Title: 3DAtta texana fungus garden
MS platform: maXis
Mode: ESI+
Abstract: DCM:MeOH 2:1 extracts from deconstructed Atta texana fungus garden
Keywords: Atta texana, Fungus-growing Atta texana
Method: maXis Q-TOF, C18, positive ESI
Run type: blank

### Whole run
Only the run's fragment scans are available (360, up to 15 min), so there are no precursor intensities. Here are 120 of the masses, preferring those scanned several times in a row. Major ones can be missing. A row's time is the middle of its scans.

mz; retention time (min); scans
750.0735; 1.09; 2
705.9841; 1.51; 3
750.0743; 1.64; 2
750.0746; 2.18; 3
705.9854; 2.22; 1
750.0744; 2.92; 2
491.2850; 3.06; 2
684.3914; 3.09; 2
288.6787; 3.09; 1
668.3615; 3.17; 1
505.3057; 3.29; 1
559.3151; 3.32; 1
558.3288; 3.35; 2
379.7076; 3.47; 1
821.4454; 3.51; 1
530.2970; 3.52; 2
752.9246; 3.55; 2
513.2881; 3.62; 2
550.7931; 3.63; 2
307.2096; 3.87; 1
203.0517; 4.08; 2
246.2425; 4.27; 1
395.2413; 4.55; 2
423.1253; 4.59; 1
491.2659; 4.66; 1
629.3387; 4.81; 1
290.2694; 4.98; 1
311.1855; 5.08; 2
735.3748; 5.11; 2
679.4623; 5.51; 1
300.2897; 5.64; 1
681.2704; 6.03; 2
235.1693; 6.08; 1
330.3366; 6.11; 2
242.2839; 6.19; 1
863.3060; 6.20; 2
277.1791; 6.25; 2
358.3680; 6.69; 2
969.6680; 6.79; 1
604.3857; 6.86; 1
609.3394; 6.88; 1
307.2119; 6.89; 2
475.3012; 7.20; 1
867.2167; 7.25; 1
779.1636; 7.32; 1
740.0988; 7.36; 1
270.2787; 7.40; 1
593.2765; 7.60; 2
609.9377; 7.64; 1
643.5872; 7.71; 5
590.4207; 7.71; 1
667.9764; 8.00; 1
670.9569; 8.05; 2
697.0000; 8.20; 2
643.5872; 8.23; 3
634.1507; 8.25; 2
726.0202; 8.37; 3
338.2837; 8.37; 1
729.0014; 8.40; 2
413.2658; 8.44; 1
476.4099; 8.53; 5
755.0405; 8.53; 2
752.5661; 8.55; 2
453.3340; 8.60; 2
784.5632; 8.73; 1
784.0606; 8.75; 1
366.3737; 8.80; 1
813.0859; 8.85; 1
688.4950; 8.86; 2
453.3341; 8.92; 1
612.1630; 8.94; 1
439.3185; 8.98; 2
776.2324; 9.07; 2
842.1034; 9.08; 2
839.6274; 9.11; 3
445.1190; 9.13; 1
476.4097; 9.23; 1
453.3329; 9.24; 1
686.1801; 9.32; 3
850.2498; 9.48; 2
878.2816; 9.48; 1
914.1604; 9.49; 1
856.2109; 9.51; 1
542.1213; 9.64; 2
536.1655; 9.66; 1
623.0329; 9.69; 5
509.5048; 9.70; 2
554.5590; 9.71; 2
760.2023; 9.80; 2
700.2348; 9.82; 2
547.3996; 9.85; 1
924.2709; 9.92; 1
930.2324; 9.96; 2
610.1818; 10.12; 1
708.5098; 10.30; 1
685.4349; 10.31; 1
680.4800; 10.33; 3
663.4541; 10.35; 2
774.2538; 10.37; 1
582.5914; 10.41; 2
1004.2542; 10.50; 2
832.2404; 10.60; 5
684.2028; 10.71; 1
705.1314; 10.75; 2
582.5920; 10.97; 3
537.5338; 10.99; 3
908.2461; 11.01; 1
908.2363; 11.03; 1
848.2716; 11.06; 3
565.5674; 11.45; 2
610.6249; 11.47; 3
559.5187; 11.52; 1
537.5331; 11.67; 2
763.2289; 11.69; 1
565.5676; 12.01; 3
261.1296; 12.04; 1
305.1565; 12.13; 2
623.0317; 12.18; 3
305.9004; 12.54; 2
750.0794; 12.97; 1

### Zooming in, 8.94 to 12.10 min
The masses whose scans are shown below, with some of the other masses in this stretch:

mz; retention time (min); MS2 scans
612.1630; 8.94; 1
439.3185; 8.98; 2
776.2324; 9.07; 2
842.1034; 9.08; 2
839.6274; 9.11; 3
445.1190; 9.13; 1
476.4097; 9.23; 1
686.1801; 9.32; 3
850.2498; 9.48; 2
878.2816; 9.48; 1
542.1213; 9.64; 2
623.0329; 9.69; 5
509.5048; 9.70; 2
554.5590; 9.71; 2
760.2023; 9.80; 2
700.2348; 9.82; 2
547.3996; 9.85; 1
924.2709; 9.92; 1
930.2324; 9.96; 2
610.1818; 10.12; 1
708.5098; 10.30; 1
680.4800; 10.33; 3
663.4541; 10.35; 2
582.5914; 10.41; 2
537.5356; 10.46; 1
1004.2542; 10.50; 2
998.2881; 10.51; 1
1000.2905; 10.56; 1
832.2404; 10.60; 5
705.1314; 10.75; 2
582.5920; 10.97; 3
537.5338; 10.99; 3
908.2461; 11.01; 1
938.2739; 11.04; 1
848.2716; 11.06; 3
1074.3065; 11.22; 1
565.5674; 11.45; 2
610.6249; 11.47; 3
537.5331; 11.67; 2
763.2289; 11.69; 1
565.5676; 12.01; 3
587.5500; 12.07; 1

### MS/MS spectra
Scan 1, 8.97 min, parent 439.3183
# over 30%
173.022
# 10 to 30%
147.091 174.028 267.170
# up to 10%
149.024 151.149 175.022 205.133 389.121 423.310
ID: Tentative composition C27H44NaO3+. This ion alone may not settle the call.

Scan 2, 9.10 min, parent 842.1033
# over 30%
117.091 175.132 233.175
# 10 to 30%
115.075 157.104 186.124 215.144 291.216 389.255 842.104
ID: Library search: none. No formula scored well. By mass alone: 117.091 C6H13O2+, 115.075 C6H11O2+.

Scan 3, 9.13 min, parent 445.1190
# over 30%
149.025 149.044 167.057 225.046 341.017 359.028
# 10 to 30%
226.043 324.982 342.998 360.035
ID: Likely siloxane background ion.

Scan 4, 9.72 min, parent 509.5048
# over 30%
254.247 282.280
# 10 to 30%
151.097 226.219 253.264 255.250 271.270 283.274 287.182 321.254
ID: C32H65N2O2+; most likely C32H64N2O2 as [M+H]+. No structure assigned. Class: Fatty Acyls. A better scan would help confirm this.
Chance of each structure for C32H64N2O2 [M+H]+:
N-[2-(tetradecanoylamino)ethyl]hexadecanamide, CCCCCCCCCCCCCCCC(=O)NCCNC(=O)CCCCCCCCCCCCC: 0.45
other: 0.55
Peaks:
253.264 C16H33N2+
254.247 C16H32NO+
282.280 C18H36NO+
283.274 C17H35N2O+

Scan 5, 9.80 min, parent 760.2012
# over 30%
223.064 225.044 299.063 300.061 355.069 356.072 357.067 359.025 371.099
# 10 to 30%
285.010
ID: Likely siloxane background ion.

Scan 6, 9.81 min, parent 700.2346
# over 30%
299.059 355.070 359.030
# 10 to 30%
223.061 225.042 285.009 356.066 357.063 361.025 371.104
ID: Likely siloxane background ion.

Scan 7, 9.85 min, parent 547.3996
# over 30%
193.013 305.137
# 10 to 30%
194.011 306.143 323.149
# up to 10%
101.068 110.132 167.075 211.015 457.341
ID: C33H55O6+; most likely C33H54O6 as [M+H]+. No structure assigned. Class: Benzene and substituted derivatives.
Chance of each structure for C33H54O6 [M+H]+:
Tris(2-ethylhexyl)trimellitate, CCCCC(CC)COC(=O)c1ccc(C(=O)OCC(CC)CCCC)c(C(=O)OCC(CC)CCCC)c1: 0.27
trioctyl benzene-1,2,4-tricarboxylate, CCCCCCCCOC(=O)c1ccc(C(=O)OCCCCCCCC)c(C(=O)OCCCCCCCC)c1: 0.19
tris(6-methylheptyl) benzene-1,2,4-tricarboxylate, CC(C)CCCCCOC(=O)c1ccc(C(=O)OCCCCCC(C)C)c(C(=O)OCCCCCC(C)C)c1: 0.05
trioctan-2-yl benzene-1,2,4-tricarboxylate, CCCCCCC(C)OC(=O)c1ccc(C(=O)OC(C)CCCCCC)c(C(=O)OC(C)CCCCCC)c1: 0.04
other: 0.45
Peaks:
193.013 C9H5O5+
305.137 C17H21O5+
323.149 C17H23O6+

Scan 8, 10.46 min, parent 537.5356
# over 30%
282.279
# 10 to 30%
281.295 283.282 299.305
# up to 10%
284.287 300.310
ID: C34H69N2O2+; most likely C34H68N2O2 as [M+H]+. No structure assigned. Class: Fatty Acyls.
Chance of each structure for C34H68N2O2 [M+H]+:
N-[2-(hexadecanoylamino)ethyl]hexadecanamide, CCCCCCCCCCCCCCCC(=O)NCCNC(=O)CCCCCCCCCCCCCCC: 0.61
other: 0.39
Peaks:
281.295 C18H37N2+
282.279 C18H36NO+
299.305 C18H39N2O+

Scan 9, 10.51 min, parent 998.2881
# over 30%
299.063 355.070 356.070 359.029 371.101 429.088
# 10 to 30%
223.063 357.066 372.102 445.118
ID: Likely siloxane background ion.

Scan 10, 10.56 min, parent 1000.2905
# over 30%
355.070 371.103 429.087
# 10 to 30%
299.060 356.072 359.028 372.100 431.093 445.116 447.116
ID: Likely siloxane background ion.

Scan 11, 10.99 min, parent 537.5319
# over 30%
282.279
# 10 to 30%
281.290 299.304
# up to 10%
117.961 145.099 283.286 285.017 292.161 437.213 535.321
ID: [M+H]+ of C34H68N2O2; a weak lead is N-[2-(hexadecanoylamino)ethyl]hexadecanamide, CCCCCCCCCCCCCCCC(=O)NCCNC(=O)CCCCCCCCCCCCCCC or something close to it. Class: Fatty Acyls. A better scan would help confirm this.
Peaks:
282.279 C18H36NO+
299.304 C18H39N2O+

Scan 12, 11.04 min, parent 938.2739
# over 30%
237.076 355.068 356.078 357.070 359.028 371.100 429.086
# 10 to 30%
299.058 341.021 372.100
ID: Likely siloxane background ion. A better scan would help confirm this.

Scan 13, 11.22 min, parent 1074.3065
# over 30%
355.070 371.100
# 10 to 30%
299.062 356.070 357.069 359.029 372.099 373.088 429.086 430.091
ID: Likely siloxane background ion.

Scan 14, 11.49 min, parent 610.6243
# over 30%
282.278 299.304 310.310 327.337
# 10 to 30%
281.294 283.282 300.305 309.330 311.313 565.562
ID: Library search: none. Formula candidates: C38H80N3O2+ 0.43.

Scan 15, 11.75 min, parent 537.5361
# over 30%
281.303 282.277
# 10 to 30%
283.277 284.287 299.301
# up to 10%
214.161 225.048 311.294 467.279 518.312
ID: C34H69N2O2+; most likely C34H68N2O2 as [M+H]+. No structure assigned. Class: Fatty Acyls.
Chance of each structure for C34H68N2O2 [M+H]+:
N-[2-(hexadecanoylamino)ethyl]hexadecanamide, CCCCCCCCCCCCCCCC(=O)NCCNC(=O)CCCCCCCCCCCCCCC: 0.46
other: 0.54
Peaks:
282.277 C18H36NO+
311.294 C20H39O2+

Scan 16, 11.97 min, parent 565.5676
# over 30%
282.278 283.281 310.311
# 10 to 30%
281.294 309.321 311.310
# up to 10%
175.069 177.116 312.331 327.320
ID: [M+H]+ of C36H72N2O2; a weak lead is N-[2-(hexadecanoylamino)ethyl]octadecanamide, CCCCCCCCCCCCCCCCCC(=O)NCCNC(=O)CCCCCCCCCCCCCCC or something close to it. A better scan would help confirm this.
Peaks:
281.294 C18H37N2+
282.278 C18H36NO+
310.311 C20H40NO+

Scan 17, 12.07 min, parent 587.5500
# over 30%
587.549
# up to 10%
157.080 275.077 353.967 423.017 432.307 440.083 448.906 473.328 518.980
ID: Elutes with scan 16, and together they fit one molecule, C36H72N2O2, as [M+H]+ there and [M+Na]+ here. That would make the ion C36H72N2NaO2+.

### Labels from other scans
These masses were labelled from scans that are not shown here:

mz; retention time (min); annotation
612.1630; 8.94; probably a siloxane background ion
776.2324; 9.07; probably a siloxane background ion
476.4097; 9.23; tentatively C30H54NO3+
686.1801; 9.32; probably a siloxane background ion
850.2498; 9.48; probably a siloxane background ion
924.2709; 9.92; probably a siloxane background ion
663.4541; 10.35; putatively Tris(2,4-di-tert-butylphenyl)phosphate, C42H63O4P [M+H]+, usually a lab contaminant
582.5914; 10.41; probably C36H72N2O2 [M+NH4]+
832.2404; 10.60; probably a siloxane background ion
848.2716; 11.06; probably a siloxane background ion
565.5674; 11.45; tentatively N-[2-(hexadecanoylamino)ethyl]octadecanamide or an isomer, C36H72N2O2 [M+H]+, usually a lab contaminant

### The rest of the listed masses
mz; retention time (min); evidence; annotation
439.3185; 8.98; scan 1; tentatively C27H44NaO3+
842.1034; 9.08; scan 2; unlabelled
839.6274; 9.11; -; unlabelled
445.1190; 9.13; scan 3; probably a siloxane background ion
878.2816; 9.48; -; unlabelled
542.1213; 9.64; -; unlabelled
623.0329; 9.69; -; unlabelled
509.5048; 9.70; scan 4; probably C32H64N2O2 [M+H]+
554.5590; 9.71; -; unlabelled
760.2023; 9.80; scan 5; probably a siloxane background ion
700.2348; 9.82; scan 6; probably a siloxane background ion
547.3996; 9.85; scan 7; probably C33H54O6 [M+H]+
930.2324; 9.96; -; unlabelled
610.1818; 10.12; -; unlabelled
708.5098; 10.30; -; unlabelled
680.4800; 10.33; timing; probably [M+NH4]+ of the molecule that gives 663.4541 (putatively Tris(2,4-di-tert-butylphenyl)phosphate), usually a lab contaminant
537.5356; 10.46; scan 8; probably C34H68N2O2 [M+H]+
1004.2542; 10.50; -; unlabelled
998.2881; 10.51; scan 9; probably a siloxane background ion
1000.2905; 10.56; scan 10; probably a siloxane background ion
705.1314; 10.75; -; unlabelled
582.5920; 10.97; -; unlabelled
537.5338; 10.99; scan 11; tentatively N-[2-(hexadecanoylamino)ethyl]hexadecanamide or an isomer, C34H68N2O2 [M+H]+, usually a lab contaminant
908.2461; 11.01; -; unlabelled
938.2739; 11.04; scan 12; probably a siloxane background ion
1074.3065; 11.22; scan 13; probably a siloxane background ion
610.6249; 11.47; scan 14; unlabelled
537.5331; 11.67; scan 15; probably C34H68N2O2 [M+H]+
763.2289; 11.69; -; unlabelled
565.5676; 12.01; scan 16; tentatively N-[2-(hexadecanoylamino)ethyl]octadecanamide or an isomer, C36H72N2O2 [M+H]+, usually a lab contaminant
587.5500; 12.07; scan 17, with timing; probably [M+Na]+ of the molecule that gives 565.5676 (tentatively N-[2-(hexadecanoylamino)ethyl]octadecanamide or an isomer), usually a lab contaminant

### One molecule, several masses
- At 10.35 min, 2 masses probably come from one molecule, putatively Tris(2,4-di-tert-butylphenyl)phosphate (C42H63O4P), usually a lab contaminant: 663.4541 [M+H]+ and 680.4800 [M+NH4]+.
- At 12.01 min, 2 masses probably come from one molecule, tentatively N-[2-(hexadecanoylamino)ethyl]octadecanamide or an isomer (C36H72N2O2), usually a lab contaminant: 565.5676 [M+H]+ and 587.5500 [M+Na]+.